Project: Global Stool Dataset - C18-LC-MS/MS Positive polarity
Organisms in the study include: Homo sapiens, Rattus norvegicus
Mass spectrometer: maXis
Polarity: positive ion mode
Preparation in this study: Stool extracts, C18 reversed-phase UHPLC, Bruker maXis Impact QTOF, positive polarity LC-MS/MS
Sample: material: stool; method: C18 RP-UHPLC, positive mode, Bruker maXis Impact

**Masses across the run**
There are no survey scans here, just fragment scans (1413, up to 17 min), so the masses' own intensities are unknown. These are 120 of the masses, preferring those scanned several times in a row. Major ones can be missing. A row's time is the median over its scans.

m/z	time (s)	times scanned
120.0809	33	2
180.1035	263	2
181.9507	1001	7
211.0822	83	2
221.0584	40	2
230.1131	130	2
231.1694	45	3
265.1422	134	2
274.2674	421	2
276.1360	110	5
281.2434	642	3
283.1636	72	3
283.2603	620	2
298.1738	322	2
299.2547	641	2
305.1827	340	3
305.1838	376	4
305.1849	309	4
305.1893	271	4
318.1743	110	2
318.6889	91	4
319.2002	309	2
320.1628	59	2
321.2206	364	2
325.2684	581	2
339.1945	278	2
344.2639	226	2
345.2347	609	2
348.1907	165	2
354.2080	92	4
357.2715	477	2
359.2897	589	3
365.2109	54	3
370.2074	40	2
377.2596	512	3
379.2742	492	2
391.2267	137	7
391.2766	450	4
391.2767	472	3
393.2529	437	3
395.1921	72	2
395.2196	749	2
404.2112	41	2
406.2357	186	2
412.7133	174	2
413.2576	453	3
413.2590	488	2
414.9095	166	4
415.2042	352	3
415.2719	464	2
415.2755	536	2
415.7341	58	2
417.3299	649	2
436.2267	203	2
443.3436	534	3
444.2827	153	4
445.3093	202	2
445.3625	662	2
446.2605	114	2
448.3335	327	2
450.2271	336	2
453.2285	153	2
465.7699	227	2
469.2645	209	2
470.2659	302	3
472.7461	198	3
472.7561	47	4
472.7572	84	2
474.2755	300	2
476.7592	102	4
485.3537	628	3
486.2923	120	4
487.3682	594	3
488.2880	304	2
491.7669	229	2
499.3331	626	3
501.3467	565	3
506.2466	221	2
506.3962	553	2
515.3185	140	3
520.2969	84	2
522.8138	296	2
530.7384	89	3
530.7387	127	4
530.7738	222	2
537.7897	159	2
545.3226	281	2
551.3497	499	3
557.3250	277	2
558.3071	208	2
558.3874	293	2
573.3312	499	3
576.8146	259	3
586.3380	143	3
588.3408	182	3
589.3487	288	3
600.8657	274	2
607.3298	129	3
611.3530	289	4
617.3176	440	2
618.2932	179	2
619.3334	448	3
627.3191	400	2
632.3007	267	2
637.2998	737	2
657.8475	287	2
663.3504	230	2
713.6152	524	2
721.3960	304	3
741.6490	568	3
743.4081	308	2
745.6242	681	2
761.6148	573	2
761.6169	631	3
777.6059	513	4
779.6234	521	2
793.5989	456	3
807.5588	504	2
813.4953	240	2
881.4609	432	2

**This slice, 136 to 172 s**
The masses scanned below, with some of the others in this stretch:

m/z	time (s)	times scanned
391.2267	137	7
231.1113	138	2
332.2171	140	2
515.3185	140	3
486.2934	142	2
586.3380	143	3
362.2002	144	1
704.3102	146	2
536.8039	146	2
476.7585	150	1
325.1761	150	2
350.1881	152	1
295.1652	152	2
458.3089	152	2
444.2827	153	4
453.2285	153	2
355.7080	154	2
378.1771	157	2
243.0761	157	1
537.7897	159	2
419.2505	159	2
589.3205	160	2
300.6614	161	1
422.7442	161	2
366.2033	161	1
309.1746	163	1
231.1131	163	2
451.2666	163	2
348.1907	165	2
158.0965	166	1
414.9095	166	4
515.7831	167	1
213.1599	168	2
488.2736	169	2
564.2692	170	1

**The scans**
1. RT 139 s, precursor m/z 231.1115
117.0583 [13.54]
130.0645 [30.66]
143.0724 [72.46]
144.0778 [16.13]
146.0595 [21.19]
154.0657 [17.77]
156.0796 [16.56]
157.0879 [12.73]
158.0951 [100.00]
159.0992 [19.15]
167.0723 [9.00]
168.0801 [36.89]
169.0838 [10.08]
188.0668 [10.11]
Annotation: Tentative: Tetrahydroharman-3-carboxylic acid (C13H14N2O2, [M+H]+), CC1NC(C(=O)O)Cc2c1[nH]c1ccccc21, or a close isomer.
Peak formulas, by exact mass: m/z 168.0801 C12H10N+ (CH5NO2 lost); m/z 158.0951 C11H12N+ (C2H3NO2 lost); m/z 156.0796 C11H10N+ (C2H5NO2 lost); m/z 154.0657 C11H8N+ (C2H7NO2 lost); m/z 146.0595 C9H8NO+ (C4H7NO lost); m/z 130.0645 C9H8N+

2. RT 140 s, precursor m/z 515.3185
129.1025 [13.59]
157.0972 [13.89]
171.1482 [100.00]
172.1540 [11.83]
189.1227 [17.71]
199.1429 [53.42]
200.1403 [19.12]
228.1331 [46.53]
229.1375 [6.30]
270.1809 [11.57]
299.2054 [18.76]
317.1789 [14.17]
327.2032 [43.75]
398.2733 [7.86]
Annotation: Ion C23H43N6O7+, likely [M+H]+ of C23H42N6O7; structure open. Estimated probability 0.92.
Structure candidates for C23H42N6O7 [M+H]+, most likely first: 17% CC(NC(=O)C(NC(=O)CNC(=O)C(C)NC(=O)C(NC(=O)C(N)C(C)C)C(C)C)C(C)C)C(=O)O (in silico); 83% something else
Peak formulas, by exact mass: m/z 398.2733 C19H36N5O4+; m/z 270.1809 C13H24N3O3+; m/z 228.1331 C10H18N3O3+; m/z 199.1429 C10H19N2O2+; m/z 189.1227 C8H17N2O3+; m/z 171.1482 C9H19N2O+; m/z 157.0972 C7H13N2O2+; m/z 129.1025 C6H13N2O+

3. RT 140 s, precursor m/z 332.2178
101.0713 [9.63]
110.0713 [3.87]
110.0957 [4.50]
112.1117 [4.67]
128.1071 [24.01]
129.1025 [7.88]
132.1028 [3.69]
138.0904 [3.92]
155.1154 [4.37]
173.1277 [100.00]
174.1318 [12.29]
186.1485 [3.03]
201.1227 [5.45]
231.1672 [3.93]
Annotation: Ion C15H30N3O5+, likely [M+H]+ of C15H29N3O5; structure open. Estimated probability 0.95.
Peak formulas, by exact mass: m/z 201.1227 C9H17N2O3+; m/z 173.1277 C8H17N2O2+; m/z 129.1025 C6H13N2O+; m/z 128.1071 C7H14NO+; m/z 112.1117 C7H14N+; m/z 110.0957 C7H12N+; m/z 101.0713 C4H9N2O+

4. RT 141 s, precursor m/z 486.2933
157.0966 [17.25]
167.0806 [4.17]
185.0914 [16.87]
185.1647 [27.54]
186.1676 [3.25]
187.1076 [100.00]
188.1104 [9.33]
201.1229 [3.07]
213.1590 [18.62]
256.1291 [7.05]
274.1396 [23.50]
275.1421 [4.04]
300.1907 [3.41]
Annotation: Ion C22H40N5O7+, likely [M+H]+ of C22H39N5O7; structure open. Estimated probability 1.00. Class: Polypeptides.
Peak formulas, by exact mass: m/z 274.1396 C11H20N3O5+; m/z 256.1291 C11H18N3O4+; m/z 213.1590 C11H21N2O2+; m/z 187.1076 C8H15N2O3+; m/z 185.1647 C10H21N2O+; m/z 185.0914 C8H13N2O3+; m/z 167.0806 C8H11N2O2+; m/z 157.0966 C7H13N2O2+

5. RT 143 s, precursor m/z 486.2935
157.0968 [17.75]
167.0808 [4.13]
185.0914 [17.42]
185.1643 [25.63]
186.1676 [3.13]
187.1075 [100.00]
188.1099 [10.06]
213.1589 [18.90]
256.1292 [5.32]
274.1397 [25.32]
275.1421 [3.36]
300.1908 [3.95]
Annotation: Ion C22H40N5O7+, likely [M+H]+ of C22H39N5O7; structure open. Estimated probability 1.00. Class: Polypeptides.
Peak formulas, by exact mass: m/z 274.1397 C11H20N3O5+; m/z 256.1292 C11H18N3O4+; m/z 213.1589 C11H21N2O2+; m/z 187.1075 C8H15N2O3+; m/z 185.1643 C10H21N2O+; m/z 185.0914 C8H13N2O3+; m/z 167.0808 C8H11N2O2+; m/z 157.0968 C7H13N2O2+

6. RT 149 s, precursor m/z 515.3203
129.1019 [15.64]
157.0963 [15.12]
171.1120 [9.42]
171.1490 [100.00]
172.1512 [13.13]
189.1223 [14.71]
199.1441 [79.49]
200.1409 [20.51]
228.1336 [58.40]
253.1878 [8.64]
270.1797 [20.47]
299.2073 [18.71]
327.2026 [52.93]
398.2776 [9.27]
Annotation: Ion C23H43N6O7+, likely [M+H]+ of C23H42N6O7; structure open. Estimated probability 0.93.
Structure candidates for C23H42N6O7 [M+H]+, most likely first: 17% CC(NC(=O)C(NC(=O)CNC(=O)C(C)NC(=O)C(NC(=O)C(N)C(C)C)C(C)C)C(C)C)C(=O)O (in silico); 83% something else
Peak formulas, by exact mass: m/z 327.2026 C15H27N4O4+; m/z 299.2073 C14H27N4O3+; m/z 270.1797 C13H24N3O3+; m/z 253.1878 C9H25N4O4+; m/z 228.1336 C10H18N3O3+; m/z 199.1441 C10H19N2O2+; m/z 189.1223 C8H17N2O3+; m/z 171.1490 C9H19N2O+; m/z 171.1120 C8H15N2O2+; m/z 157.0963 C7H13N2O2+; m/z 129.1019 C6H13N2O+

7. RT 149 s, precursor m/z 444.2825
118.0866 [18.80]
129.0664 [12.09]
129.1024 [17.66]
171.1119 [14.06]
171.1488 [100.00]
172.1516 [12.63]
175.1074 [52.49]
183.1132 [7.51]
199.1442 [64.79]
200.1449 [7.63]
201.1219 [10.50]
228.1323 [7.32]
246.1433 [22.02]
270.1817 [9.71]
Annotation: Ion C20H38N5O6+, likely [M+H]+ of C20H37N5O6; structure open. Estimated probability 0.97. Class: Polypeptides.
Structure candidates for C20H37N5O6 [M+H]+, most likely first: 19% CC(NC(=O)C(NC(=O)C(N)C(C)C)C(C)C)C(=O)NCC(=O)NC(C(=O)O)C(C)C (in silico); 81% something else
Peak formulas, by exact mass: m/z 270.1817 C13H24N3O3+; m/z 246.1433 C10H20N3O4+; m/z 228.1323 C10H18N3O3+; m/z 201.1219 C9H17N2O3+; m/z 199.1442 C10H19N2O2+; m/z 183.1132 C9H15N2O2+; m/z 175.1074 C7H15N2O3+; m/z 171.1488 C9H19N2O+; m/z 171.1119 C8H15N2O2+; m/z 129.1024 C6H13N2O+; m/z 129.0664 C5H9N2O2+; m/z 118.0866 C5H12NO2+

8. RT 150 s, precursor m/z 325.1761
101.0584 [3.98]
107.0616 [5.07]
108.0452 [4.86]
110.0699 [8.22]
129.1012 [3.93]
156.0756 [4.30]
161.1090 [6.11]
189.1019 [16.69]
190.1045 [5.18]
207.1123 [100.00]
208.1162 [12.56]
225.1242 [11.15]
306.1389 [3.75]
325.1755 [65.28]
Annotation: Tentative composition C16H25N2O5+. Estimated probability 0.84.
Peak formulas, by exact mass: m/z 325.1755 precursor; m/z 225.1242 C11H17N2O3+; m/z 207.1123 C11H15N2O2+; m/z 189.1019 C11H13N2O+; m/z 108.0452 C6H6NO+

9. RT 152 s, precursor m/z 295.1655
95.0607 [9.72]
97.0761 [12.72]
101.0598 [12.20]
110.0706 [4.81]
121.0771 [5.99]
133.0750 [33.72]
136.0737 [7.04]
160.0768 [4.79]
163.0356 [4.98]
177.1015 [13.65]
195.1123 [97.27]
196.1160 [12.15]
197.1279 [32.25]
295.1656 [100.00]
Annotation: The ion is C15H23N2O4+. Estimated probability 0.99.
Peak formulas, by exact mass: m/z 295.1656 precursor; m/z 197.1279 C10H17N2O2+ (C5H6O2 lost); m/z 195.1123 C10H15N2O2+; m/z 177.1015 C10H13N2O+; m/z 133.0750 C8H9N2+; m/z 101.0598 C5H9O2+; m/z 97.0761 C5H9N2+; m/z 95.0607 C5H7N2+

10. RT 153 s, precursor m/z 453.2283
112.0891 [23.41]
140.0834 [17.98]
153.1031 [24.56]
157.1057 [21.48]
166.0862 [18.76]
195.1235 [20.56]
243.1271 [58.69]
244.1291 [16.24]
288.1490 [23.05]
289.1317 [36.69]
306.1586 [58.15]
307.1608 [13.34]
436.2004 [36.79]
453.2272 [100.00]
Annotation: Precursor loses NH3 to 436.2004. Small ions: 153.1031 C8H13N2O+. Ranked ion formulas (unconfirmed): C23H34N4NaO2S+ 0.17; C20H33N6O4S+ 0.08. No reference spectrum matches.

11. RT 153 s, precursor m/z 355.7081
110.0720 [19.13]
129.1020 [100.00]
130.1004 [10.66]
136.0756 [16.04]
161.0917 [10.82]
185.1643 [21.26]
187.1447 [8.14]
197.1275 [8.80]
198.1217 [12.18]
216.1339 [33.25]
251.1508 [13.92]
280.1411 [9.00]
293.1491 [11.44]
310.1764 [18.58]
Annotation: No confident formula. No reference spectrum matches.

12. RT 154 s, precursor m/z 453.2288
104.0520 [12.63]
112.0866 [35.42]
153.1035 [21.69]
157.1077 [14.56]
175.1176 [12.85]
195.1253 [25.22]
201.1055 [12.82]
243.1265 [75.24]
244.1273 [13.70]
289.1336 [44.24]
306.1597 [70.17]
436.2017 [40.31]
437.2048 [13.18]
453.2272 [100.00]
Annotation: Precursor loses NH3 to 436.2017. No confident formula. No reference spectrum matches.

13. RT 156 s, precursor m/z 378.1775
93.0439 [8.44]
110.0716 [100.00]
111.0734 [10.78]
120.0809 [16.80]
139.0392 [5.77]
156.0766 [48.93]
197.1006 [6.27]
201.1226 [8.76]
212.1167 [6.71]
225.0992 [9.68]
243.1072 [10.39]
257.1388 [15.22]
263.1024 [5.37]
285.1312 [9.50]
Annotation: Small ions: 120.0809 C8H10N+. Often a marker: 120.0809 (phenylalanine immonium); isomers are possible. No confident formula. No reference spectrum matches.

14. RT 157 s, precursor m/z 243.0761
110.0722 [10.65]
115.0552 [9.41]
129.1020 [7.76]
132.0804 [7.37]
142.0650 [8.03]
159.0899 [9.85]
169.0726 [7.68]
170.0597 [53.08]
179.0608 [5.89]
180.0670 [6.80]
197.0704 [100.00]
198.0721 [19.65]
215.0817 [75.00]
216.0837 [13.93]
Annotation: Ion C13H11N2O3+, likely [M+H]+ of C13H10N2O3; structure open. Estimated probability 0.97.
Structure candidates for C13H10N2O3 [M+H]+, most likely first: 8% Cc1nc(C(=O)O)cc2c1[nH]c1ccc(O)cc12 (in silico); 4% 5-(6-hydroxy-1H-indol-3-yl)-1H-pyrrole-2-carboxylic acid, O=C(O)c1ccc(-c2c[nH]c3cc(O)ccc23)[nH]1; 3% Cc1nc(C(=O)O)cc2c1[nH]c1cc(O)ccc12 (in silico); 3% 5-(4-hydroxy-1H-indol-3-yl)-1H-pyrrole-2-carboxylic acid, O=C(O)c1ccc(-c2c[nH]c3cccc(O)c23)[nH]1; 82% something else
Peak formulas, by exact mass: m/z 215.0817 C12H11N2O2+ (CO lost); m/z 197.0704 C12H9N2O+ (CH2O2 lost); m/z 179.0608 C12H7N2+ (CH2O2 + H2O lost); m/z 170.0597 C11H8NO+ (C2H3NO2 lost); m/z 159.0899 C10H11N2+ (C3O3 lost); m/z 142.0650 C10H8N+; m/z 115.0552 C9H7+

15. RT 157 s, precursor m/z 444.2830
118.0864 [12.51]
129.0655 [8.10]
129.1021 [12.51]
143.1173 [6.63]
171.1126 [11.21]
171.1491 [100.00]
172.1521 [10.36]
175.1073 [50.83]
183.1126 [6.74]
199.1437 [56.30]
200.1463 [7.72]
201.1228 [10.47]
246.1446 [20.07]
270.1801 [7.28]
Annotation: Ion C20H38N5O6+, likely [M+H]+ of C20H37N5O6; structure open. Estimated probability 0.98. Class: Polypeptides.
Structure candidates for C20H37N5O6 [M+H]+, most likely first: 19% CC(NC(=O)C(NC(=O)C(N)C(C)C)C(C)C)C(=O)NCC(=O)NC(C(=O)O)C(C)C (in silico); 81% something else
Peak formulas, by exact mass: m/z 270.1801 C13H24N3O3+; m/z 246.1446 C10H20N3O4+; m/z 201.1228 C9H17N2O3+; m/z 199.1437 C10H19N2O2+; m/z 183.1126 C9H15N2O2+; m/z 175.1073 C7H15N2O3+; m/z 171.1491 C9H19N2O+; m/z 171.1126 C8H15N2O2+; m/z 143.1173 C7H15N2O+; m/z 129.1021 C6H13N2O+; m/z 129.0655 C5H9N2O2+; m/z 118.0864 C5H12NO2+

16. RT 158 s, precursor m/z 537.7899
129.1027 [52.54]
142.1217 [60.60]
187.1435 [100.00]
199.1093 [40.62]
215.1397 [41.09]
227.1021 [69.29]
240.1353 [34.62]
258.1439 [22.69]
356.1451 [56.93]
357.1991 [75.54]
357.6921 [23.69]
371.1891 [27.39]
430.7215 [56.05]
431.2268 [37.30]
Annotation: Small ions: 129.1027 C6H13N2O+. No confident formula. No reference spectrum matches.

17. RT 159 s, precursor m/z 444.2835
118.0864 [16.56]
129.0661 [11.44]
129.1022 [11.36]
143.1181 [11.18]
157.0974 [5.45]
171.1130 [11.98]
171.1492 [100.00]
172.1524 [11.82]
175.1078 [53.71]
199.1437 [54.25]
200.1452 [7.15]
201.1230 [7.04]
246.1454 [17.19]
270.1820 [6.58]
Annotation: Ion C20H38N5O6+, likely [M+H]+ of C20H37N5O6; structure open. Estimated probability 0.90.
Structure candidates for C20H37N5O6 [M+H]+, most likely first: 19% CC(NC(=O)C(NC(=O)C(N)C(C)C)C(C)C)C(=O)NCC(=O)NC(C(=O)O)C(C)C (in silico); 81% something else
Peak formulas, by exact mass: m/z 201.1230 C9H17N2O3+; m/z 199.1437 C10H19N2O2+; m/z 175.1078 C7H15N2O3+; m/z 171.1492 C9H19N2O+; m/z 171.1130 C8H15N2O2+; m/z 157.0974 C7H13N2O2+; m/z 143.1181 C7H15N2O+; m/z 129.1022 C6H13N2O+; m/z 129.0661 C5H9N2O2+; m/z 118.0864 C5H12NO2+

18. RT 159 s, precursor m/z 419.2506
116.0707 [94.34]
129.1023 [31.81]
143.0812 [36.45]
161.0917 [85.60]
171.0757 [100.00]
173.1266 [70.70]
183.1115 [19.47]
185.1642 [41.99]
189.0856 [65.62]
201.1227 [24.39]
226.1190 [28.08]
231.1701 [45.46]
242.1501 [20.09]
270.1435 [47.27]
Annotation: Tentatively CC(C)CC(NC(=O)C(NC(=O)C(NC(=O)C(N)CO)C(C)O)C(C)C)C(=O)O or a related isomer (C18H34N4O7, [M+H]+). Estimated probability 0.51.
Structure candidates for C18H34N4O7 [M+H]+, most likely first: 22% CC(C)CC(NC(=O)C(NC(=O)C(NC(=O)C(N)CO)C(C)O)C(C)C)C(=O)O; 4% CCC(C)C(NC(=O)C(NC(=O)C(NC(=O)C(N)CO)C(C)O)C(C)C)C(=O)O (in silico); 74% something else
Peak formulas, by exact mass: m/z 270.1435 C12H20N3O4+; m/z 242.1501 C11H20N3O3+; m/z 231.1701 C11H23N2O3+; m/z 226.1190 C10H16N3O3+; m/z 201.1227 C9H17N2O3+; m/z 189.0856 C7H13N2O4+; m/z 185.1642 C10H21N2O+; m/z 183.1115 C9H15N2O2+; m/z 173.1266 C8H17N2O2+; m/z 171.0757 C7H11N2O3+; m/z 161.0917 C6H13N2O3+; m/z 143.0812 C6H11N2O2+; m/z 129.1023 C6H13N2O+; m/z 116.0707 C5H10NO2+

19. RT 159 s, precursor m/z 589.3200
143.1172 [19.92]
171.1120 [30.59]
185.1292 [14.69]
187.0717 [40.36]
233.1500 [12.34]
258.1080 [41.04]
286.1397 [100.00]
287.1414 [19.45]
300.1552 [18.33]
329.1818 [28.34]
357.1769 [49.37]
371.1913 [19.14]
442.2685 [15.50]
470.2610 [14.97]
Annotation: Ion C25H45N6O10+, likely [M+H]+ of C25H44N6O10; structure open. Estimated probability 0.98. Class: Carboxylic acids and derivatives.
Peak formulas, by exact mass: m/z 470.2610 C21H36N5O7+; m/z 300.1552 C13H22N3O5+; m/z 286.1397 C12H20N3O5+; m/z 258.1080 C10H16N3O5+; m/z 185.1292 C9H17N2O2+; m/z 171.1120 C8H15N2O2+; m/z 143.1172 C7H15N2O+

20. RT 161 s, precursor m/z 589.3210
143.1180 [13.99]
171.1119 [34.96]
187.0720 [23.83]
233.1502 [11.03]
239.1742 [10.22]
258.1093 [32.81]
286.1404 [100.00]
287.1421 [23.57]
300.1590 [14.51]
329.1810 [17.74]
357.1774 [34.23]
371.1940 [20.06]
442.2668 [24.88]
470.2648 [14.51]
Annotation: Ion C25H45N6O10+, likely [M+H]+ of C25H44N6O10; structure open. Estimated probability 0.98. Class: Carboxylic acids and derivatives.
Peak formulas, by exact mass: m/z 371.1940 C16H27N4O6+; m/z 300.1590 C18H22NO3+; m/z 239.1742 C13H23N2O2+; m/z 171.1119 C8H15N2O2+; m/z 143.1180 C7H15N2O+

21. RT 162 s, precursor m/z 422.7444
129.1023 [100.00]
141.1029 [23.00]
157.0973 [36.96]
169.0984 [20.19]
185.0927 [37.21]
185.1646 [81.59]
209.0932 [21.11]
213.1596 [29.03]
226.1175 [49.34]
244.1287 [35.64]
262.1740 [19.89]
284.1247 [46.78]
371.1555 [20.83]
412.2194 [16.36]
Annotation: Small ions: 141.1029 C7H13N2O+. No confident formula. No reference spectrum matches.

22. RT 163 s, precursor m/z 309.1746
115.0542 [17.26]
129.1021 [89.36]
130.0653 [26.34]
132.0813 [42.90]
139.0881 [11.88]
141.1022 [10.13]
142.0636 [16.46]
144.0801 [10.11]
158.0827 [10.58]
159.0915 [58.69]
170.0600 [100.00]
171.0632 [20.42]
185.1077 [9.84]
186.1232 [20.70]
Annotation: Small ions: 144.0801 C10H10N+, 132.0813 C9H10N+, 130.0653 C9H8N+, 115.0542 C9H7+. Often a marker: 130.0653 (indole methylene); isomers are possible. No confident formula. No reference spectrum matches.

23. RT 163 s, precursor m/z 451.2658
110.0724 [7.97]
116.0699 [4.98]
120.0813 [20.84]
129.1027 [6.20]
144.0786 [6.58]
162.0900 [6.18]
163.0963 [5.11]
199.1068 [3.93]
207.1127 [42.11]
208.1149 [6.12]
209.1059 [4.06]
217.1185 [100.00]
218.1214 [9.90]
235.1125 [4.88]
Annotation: Tentative composition C21H35N6O5+. The call may need more than this one scan. Estimated probability 0.53.
Peak formulas, by exact mass: m/z 209.1059 C14H13N2+; m/z 207.1127 C11H15N2O2+; m/z 162.0900 C10H12NO+; m/z 129.1027 C6H13N2O+; m/z 120.0813 C8H10N+; m/z 116.0699 C5H10NO2+

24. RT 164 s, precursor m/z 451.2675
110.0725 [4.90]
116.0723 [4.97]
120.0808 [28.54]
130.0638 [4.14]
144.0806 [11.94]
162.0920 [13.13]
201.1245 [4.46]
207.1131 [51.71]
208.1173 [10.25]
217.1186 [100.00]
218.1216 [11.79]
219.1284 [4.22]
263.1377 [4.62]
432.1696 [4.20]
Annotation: Small ions: 144.0806 C10H10N+, 120.0808 C8H10N+. Often a marker: 120.0808 (phenylalanine immonium); isomers are possible. No confident formula. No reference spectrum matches.

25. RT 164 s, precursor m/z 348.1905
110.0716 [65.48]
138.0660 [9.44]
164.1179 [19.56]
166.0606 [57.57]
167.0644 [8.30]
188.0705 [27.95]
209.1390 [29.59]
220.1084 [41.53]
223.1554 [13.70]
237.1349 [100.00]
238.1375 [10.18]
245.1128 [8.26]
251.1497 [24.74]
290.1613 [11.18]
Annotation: Tentative composition C18H26N3O4+. This ion alone may not settle the call. Estimated probability 0.65.
Peak formulas, by exact mass: m/z 220.1084 C11H14N3O2+; m/z 188.0705 C11H10NO2+; m/z 166.0606 C7H8N3O2+; m/z 164.1179 C9H14N3+; m/z 138.0660 C6H8N3O+; m/z 110.0716 C5H8N3+

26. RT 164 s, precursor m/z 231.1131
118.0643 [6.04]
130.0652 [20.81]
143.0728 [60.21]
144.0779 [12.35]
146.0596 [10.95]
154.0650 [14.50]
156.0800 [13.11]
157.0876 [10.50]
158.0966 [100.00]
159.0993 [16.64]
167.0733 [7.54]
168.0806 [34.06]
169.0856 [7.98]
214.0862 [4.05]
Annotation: Tetrahydroharman-3-carboxylic acid, C13H14N2O2, [M+H]+, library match (level 2). SMILES CC1NC(C(=O)O)Cc2c1[nH]c1ccccc21.
Peak formulas, by exact mass: m/z 214.0862 C13H12NO2+ (NH3 lost); m/z 168.0806 C12H10N+ (CH5NO2 lost); m/z 158.0966 C11H12N+ (C2H3NO2 lost); m/z 156.0800 C11H10N+ (C2H5NO2 lost); m/z 154.0650 C11H8N+ (C2H7NO2 lost); m/z 146.0596 C9H8NO+ (C4H7NO lost); m/z 130.0652 C9H8N+ indolylmethyl (quinolinium); m/z 118.0643 C8H8N+

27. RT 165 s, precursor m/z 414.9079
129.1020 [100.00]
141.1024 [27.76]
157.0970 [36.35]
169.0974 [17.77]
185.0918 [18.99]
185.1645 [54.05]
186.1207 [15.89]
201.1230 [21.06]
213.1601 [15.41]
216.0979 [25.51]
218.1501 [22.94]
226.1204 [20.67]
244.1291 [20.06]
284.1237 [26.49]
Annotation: No confident formula. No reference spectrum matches.

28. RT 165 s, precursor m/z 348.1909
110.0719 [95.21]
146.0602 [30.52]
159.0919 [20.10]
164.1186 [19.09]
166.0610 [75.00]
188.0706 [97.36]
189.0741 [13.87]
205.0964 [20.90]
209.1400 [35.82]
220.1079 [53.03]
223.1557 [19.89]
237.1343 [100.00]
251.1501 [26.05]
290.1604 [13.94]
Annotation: Ranked ion formulas (unconfirmed): C18H26N3O4+ 0.39. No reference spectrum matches.

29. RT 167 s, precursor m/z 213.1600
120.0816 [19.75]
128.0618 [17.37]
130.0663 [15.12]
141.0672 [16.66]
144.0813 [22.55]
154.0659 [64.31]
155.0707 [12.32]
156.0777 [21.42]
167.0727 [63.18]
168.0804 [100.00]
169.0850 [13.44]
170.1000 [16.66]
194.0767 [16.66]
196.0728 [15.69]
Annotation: No confident formula. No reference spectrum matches.

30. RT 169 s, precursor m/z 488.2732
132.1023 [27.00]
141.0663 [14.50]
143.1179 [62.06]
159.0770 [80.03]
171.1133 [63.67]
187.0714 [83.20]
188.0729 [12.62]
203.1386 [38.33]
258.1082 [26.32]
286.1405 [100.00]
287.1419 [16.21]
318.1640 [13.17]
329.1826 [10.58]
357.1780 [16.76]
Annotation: Ion C21H38N5O8+, likely [M+H]+ of C21H37N5O8; structure open. Estimated probability 0.99.
Structure candidates for C21H37N5O8 [M+H]+, most likely first: 8% CC(C)CC(NC(=O)C(C)NC(=O)C(CC(=O)O)NC(=O)C(C)NC(=O)C(N)C(C)C)C(=O)O (in silico); 3% CCC(C)C(NC(=O)C(C)NC(=O)C(CC(=O)O)NC(=O)C(C)NC(=O)C(N)C(C)C)C(=O)O (in silico); 89% something else
Peak formulas, by exact mass: m/z 318.1640 C13H24N3O6+; m/z 258.1082 C10H16N3O5+; m/z 203.1386 C9H19N2O3+; m/z 187.0714 C7H11N2O4+; m/z 171.1133 C8H15N2O2+; m/z 159.0770 C6H11N2O3+; m/z 143.1179 C7H15N2O+; m/z 141.0663 C6H9N2O2+; m/z 132.1023 C6H14NO2+

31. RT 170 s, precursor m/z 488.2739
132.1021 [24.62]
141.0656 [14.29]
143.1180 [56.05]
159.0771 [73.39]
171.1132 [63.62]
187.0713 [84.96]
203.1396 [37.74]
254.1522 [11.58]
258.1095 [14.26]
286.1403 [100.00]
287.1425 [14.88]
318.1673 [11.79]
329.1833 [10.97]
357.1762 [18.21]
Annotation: Ion C21H38N5O8+, likely [M+H]+ of C21H37N5O8; structure open. Estimated probability 0.98.
Structure candidates for C21H37N5O8 [M+H]+, most likely first: 8% CC(C)CC(NC(=O)C(C)NC(=O)C(CC(=O)O)NC(=O)C(C)NC(=O)C(N)C(C)C)C(=O)O (in silico); 3% CCC(C)C(NC(=O)C(C)NC(=O)C(CC(=O)O)NC(=O)C(C)NC(=O)C(N)C(C)C)C(=O)O (in silico); 89% something else
Peak formulas, by exact mass: m/z 357.1762 C15H25N4O6+; m/z 286.1403 C12H20N3O5+; m/z 254.1522 C17H20NO+; m/z 203.1396 C9H19N2O3+; m/z 187.0713 C7H11N2O4+; m/z 171.1132 C8H15N2O2+; m/z 159.0771 C6H11N2O3+; m/z 143.1180 C7H15N2O+; m/z 141.0656 C6H9N2O2+; m/z 132.1021 C6H14NO2+

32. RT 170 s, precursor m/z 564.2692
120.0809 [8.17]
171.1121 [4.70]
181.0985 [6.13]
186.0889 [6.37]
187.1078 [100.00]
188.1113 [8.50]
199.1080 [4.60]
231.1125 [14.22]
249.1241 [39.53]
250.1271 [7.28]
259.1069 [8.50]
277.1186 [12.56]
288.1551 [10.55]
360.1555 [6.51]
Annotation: Ion C26H38N5O9+, likely [M+H]+ of C26H37N5O9; structure open. Estimated probability 0.98.
Structure candidates for C26H37N5O9 [M+H]+, most likely first: 20% CC(NC(=O)C1CCCN1C(=O)C(NC(=O)C(Cc1ccccc1)NC(=O)C(N)CCC(=O)O)C(C)O)C(=O)O (in silico); 80% something else
Peak formulas, by exact mass: m/z 288.1551 C12H22N3O5+; m/z 277.1186 C14H17N2O4+; m/z 259.1069 C14H15N2O3+; m/z 249.1241 C13H17N2O3+; m/z 231.1125 C13H15N2O2+; m/z 199.1080 C9H15N2O3+; m/z 187.1078 C8H15N2O3+; m/z 171.1121 C8H15N2O2+; m/z 120.0809 C8H10N+

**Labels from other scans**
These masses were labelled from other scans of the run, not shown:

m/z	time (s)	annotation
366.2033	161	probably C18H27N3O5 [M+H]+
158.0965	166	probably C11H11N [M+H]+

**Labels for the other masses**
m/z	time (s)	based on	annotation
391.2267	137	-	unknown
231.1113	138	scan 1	tentatively Tetrahydroharman-3-carboxylic acid or an isomer, C13H14N2O2 [M+H]+
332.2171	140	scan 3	probably C15H29N3O5 [M+H]+
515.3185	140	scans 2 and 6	probably C23H42N6O7 [M+H]+
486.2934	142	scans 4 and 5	probably C22H39N5O7 [M+H]+
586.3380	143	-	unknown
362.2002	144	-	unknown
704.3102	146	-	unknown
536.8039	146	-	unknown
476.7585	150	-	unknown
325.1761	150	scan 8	tentatively C16H25N2O5+
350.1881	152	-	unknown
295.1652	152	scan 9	C15H23N2O4+
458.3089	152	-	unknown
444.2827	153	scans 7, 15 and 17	probably C20H37N5O6 [M+H]+
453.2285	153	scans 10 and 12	unknown
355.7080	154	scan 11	unknown
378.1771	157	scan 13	unknown
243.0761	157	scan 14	probably C13H10N2O3 [M+H]+
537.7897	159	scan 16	unknown
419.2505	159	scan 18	tentatively CC(C)CC(NC(=O)C(NC(=O)C(NC(=O)C(N)CO)C(C)O)C(C)C)C(=O)O or an isomer, C18H34N4O7 [M+H]+
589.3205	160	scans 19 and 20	probably C25H44N6O10 [M+H]+
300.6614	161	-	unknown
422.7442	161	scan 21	unknown
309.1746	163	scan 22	unknown
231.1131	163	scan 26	putatively Tetrahydroharman-3-carboxylic acid, C13H14N2O2 [M+H]+
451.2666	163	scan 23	tentatively C21H35N6O5+
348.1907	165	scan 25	tentatively C18H26N3O4+
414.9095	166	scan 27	unknown
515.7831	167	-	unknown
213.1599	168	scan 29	unknown
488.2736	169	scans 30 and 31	probably C21H37N5O8 [M+H]+
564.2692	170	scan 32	probably C26H37N5O9 [M+H]+